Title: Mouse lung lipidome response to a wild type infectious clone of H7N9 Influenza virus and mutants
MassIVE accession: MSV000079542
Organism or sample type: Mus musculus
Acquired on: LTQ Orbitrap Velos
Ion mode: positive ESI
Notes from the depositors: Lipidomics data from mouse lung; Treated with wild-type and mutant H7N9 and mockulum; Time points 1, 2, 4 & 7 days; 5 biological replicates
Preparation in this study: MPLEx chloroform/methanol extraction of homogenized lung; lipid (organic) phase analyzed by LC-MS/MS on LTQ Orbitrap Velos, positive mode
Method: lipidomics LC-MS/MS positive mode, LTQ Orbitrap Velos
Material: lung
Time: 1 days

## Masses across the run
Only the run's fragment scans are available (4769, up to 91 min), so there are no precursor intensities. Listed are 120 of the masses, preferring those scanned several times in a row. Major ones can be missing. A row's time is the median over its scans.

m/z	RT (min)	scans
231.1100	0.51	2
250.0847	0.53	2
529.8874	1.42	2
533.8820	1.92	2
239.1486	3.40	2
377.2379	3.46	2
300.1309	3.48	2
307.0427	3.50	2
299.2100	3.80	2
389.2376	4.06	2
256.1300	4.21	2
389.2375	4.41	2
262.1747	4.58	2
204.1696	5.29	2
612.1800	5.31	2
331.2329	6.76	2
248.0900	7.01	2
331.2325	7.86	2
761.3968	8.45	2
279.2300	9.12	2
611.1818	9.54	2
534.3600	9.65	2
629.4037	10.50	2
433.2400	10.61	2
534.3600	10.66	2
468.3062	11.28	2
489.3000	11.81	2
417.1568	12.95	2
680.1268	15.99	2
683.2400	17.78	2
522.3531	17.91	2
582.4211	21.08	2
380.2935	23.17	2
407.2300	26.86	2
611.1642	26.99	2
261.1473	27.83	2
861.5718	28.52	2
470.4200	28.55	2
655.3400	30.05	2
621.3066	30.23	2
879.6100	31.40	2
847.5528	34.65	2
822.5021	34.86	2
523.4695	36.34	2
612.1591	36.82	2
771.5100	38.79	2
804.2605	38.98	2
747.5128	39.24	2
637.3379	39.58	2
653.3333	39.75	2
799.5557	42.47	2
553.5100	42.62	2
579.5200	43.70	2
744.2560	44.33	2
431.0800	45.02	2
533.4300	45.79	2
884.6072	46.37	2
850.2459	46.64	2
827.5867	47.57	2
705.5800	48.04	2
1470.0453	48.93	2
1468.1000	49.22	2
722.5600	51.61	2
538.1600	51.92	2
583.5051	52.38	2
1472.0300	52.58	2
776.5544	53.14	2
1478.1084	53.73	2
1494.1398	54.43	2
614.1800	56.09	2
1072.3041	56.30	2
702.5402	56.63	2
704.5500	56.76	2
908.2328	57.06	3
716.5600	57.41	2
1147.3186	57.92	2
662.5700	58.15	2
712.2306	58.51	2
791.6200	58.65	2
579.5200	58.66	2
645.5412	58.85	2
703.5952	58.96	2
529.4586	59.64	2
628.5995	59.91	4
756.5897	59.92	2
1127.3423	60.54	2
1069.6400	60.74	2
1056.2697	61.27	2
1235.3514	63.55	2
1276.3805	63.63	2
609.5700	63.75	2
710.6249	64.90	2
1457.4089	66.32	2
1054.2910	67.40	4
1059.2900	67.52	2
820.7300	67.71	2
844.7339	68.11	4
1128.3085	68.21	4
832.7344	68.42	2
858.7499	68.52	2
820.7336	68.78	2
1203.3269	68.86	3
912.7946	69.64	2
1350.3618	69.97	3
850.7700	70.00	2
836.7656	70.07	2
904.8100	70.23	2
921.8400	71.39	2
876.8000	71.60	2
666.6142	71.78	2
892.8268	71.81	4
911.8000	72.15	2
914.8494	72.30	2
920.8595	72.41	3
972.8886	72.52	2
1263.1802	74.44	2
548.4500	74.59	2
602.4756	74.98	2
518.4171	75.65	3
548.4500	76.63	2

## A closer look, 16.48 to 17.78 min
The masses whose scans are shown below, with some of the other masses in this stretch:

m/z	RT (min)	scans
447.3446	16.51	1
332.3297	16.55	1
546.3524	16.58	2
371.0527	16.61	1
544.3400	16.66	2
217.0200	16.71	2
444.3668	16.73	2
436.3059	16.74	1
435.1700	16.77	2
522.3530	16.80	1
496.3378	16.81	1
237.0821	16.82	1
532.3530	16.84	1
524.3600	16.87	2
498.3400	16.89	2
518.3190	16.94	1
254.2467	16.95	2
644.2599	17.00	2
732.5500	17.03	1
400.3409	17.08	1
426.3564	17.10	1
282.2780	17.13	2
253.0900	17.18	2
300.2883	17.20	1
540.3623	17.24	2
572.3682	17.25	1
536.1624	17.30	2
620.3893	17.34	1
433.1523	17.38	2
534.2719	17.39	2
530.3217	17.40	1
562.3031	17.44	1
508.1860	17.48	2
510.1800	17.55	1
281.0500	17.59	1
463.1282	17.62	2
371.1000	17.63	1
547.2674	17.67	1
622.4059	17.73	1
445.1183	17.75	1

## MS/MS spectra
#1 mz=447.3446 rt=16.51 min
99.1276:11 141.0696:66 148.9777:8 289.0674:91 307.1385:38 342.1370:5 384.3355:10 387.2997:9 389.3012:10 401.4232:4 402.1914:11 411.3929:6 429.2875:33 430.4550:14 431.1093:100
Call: Tentative composition C28H47O4+. Much of the strong signal is not assigned to this ion.

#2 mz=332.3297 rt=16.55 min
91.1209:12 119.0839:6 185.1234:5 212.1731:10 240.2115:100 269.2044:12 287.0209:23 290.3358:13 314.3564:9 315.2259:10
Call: The ion is C23H42N+. A better scan would help confirm this.

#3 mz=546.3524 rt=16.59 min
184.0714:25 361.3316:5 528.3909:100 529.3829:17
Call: The ion is C28H53NO7P+. A better scan would help confirm this. Much of the strong signal is not assigned to this ion.

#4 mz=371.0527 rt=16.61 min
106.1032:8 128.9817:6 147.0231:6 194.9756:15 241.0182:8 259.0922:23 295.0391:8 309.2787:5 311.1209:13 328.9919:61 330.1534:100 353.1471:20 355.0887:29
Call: Reads as metal adduct ion. A better scan would help confirm this. (p = 0.75)

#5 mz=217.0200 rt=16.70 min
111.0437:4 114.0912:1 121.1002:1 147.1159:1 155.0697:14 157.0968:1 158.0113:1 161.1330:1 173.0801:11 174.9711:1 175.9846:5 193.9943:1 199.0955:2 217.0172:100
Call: Unassigned.

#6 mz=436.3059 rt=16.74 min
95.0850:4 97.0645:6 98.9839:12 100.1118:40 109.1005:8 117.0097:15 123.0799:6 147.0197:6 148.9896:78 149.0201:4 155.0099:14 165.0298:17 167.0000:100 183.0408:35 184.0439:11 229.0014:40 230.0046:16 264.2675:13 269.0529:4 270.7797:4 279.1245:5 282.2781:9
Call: Low-mass fragments fit 109.1005 C8H13+, 100.1118 C6H14N+, 97.0645 C6H9O+.

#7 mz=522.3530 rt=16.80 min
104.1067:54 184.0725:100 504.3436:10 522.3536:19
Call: lysophosphatidylcholine; LPC 18:1; C26H52NO7P; [M+H]+.
Assigned peaks: 104.1067 = C5H14NO+ | 184.0725 = C5H15NO4P+ | 504.3436 = C26H51NO6P+ | 522.3536 = C26H53NO7P+ (precursor)

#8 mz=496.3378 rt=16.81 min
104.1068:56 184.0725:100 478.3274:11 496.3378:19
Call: lysophosphatidylcholine; LPC 16:0; C24H50NO7P; [M+H]+. The spectrum gives chain length, not branching or attachment site.
Assigned peaks: 104.1068 = C5H14NO+ | 184.0725 = C5H15NO4P+ | 478.3274 = C24H49NO6P+ | 496.3378 = C24H51NO7P+ (precursor)

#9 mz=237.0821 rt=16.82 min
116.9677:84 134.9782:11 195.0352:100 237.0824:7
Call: Reads as inorganic or metal-containing ion. (p = 0.93)

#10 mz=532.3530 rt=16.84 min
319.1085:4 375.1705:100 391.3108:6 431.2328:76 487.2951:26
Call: Losses from the precursor: C2H7N to 487.2951. Ranked ion formulas (unconfirmed): C31H51NO4P+ 0.09.

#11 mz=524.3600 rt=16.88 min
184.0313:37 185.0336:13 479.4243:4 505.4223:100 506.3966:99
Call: Tentative composition C26H53NO7P+. What was isolated is the M+2 isotope of that ion.

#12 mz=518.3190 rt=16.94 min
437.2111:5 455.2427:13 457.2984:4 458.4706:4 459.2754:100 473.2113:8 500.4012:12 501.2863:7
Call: The ion is C24H50NNaO7P+. A better scan would help confirm this.

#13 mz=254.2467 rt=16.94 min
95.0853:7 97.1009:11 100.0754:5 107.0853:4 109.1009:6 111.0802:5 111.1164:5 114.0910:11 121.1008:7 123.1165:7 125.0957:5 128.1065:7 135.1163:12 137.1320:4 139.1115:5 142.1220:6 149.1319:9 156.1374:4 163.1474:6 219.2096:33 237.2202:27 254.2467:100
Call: C16H32NO+; most likely C16H31NO as [M+H]+. No structure assigned. (p = 0.91).
Assigned peaks: 95.0853 = C7H11+ | 97.1009 = C7H13+ | 100.0754 = C5H10NO+ | 107.0853 = C8H11+ | 109.1009 = C8H13+ | 111.0802 = C7H11O+ | 111.1164 = C8H15+ | 114.0910 = C6H12NO+ | 121.1008 = C9H13+ | 123.1165 = C9H15+ | 125.0957 = C8H13O+ | 128.1065 = C7H14NO+ | 135.1163 = C10H15+ | 137.1320 = C10H17+ | 139.1115 = C9H15O+ | 142.1220 = C8H16NO+ | 156.1374 = C9H18NO+ | 219.2096 = C16H27+ | 237.2202 = C16H29O+ | 254.2467 = C16H32NO+ (precursor)

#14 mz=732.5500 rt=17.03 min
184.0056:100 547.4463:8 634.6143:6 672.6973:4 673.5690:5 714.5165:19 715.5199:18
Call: Tentative composition C40H79NO8P+.

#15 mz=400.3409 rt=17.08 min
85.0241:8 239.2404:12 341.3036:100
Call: Tentative composition C23H46NO4+. A better scan would help confirm this. (p = 0.89).
Assigned peaks: 341.3036 = C21H41O3+

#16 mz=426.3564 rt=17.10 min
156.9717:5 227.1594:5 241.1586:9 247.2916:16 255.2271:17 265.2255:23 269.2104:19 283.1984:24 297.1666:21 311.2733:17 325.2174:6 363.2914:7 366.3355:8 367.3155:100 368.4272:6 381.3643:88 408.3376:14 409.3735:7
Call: Tentative composition C25H48NO4+. A better scan would help confirm this. Much of the strong signal is not assigned to this ion.

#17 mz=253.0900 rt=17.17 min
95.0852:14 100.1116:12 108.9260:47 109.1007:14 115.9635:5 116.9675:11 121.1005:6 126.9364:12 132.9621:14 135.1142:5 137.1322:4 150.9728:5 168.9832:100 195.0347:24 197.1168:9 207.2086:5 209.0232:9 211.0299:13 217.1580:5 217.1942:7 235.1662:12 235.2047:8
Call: Low-mass fragments fit 121.1005 C9H13+, 109.1007 C8H13+, 95.0852 C7H11+.

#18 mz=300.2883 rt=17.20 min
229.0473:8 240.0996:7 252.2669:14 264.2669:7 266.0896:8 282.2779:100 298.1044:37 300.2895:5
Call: C18H38NO2+; most likely C18H37NO2 as [M+H]+. No structure assigned. (p = 0.86).
Assigned peaks: 252.2669 = C17H34N+ | 264.2669 = C18H34N+ | 282.2779 = C18H36NO+ | 300.2895 = C18H38NO2+ (precursor)

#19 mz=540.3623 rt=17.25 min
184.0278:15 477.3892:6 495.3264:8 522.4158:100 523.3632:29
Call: The ion is C26H55NO8P+. A better scan would help confirm this. Much of the strong signal is not assigned to this ion.

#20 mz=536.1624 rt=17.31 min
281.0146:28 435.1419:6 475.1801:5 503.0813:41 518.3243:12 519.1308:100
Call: Reads as siloxane background ion. A better scan would help confirm this. (p = 0.93)

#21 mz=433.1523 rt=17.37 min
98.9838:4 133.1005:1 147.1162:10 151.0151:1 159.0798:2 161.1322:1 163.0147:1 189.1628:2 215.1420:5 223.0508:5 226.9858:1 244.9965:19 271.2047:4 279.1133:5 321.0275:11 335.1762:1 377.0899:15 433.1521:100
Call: Losses from the precursor: C4H8 to 377.0899. Low-mass fragments fit 161.1322 C12H17+, 147.1162 C11H15+.

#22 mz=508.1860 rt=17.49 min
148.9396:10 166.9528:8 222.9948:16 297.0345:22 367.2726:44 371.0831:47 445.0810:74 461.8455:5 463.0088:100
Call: Reads as siloxane background ion. A better scan would help confirm this. (p = 0.93)

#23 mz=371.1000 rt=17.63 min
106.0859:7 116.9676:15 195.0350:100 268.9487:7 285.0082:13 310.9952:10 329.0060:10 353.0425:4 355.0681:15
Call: Reads as siloxane background ion. A better scan would help confirm this. (p = 0.93)

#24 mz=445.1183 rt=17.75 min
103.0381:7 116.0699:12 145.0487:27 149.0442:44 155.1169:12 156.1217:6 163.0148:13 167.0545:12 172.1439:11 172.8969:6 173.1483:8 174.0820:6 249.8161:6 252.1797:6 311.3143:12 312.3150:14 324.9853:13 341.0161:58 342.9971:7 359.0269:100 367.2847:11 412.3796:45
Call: Reads as siloxane background ion. A better scan would help confirm this. (p = 0.93)

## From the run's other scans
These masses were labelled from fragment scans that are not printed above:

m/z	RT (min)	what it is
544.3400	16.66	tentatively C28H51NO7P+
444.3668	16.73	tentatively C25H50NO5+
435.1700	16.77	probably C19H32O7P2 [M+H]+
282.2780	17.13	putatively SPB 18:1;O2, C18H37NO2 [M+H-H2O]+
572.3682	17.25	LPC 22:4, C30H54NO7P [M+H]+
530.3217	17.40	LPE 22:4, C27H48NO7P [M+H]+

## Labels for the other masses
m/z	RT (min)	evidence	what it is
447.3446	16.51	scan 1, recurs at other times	tentatively C28H47O4+ (the spectrum may be mixed) (perhaps background, or a peak's tail)
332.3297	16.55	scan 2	probably C23H42N+
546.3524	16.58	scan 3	probably C28H53NO7P+ (the spectrum may be mixed)
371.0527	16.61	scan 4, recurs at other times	probably a metal adduct ion (perhaps background, or a peak's tail)
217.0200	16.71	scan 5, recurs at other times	unlabelled (perhaps background, or a peak's tail)
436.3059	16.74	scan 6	unlabelled
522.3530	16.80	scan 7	LPC 18:1, C26H52NO7P [M+H]+
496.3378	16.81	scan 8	LPC 16:0, C24H50NO7P [M+H]+
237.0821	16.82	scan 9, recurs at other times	probably an inorganic or metal-containing ion (perhaps background, or a peak's tail)
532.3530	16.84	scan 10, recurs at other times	unlabelled (perhaps background, or a peak's tail)
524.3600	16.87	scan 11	perhaps an isotope peak of C26H53NO7P+
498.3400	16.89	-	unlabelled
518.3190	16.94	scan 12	probably C24H50NNaO7P+
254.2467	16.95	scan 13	probably C16H31NO [M+H]+
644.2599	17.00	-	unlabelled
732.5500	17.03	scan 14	tentatively C40H79NO8P+
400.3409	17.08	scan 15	tentatively C23H46NO4+
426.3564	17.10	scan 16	tentatively C25H48NO4+ (the spectrum may be mixed)
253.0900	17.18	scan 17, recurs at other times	unlabelled (perhaps background, or a peak's tail)
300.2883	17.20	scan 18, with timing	probably [M+H]+ of the molecule that gives 282.2780 (putatively SPB 18:1;O2)
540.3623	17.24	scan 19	probably C26H55NO8P+ (the spectrum may be mixed)
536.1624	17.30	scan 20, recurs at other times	probably a siloxane background ion (perhaps background, or a peak's tail)
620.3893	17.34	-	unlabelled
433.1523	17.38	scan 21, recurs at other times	unlabelled (perhaps background, or a peak's tail)
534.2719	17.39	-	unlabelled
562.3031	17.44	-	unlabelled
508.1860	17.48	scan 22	probably a siloxane background ion
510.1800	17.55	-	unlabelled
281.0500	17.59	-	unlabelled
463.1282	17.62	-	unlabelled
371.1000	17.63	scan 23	probably a siloxane background ion
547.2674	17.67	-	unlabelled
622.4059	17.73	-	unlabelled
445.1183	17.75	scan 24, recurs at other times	probably a siloxane background ion (perhaps background, or a peak's tail)

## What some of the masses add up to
- At 17.13 min, 2 masses probably come from one molecule, putatively SPB 18:1;O2 (C18H37NO2): 282.2780 [M+H-H2O]+ and 300.2883 [M+H]+.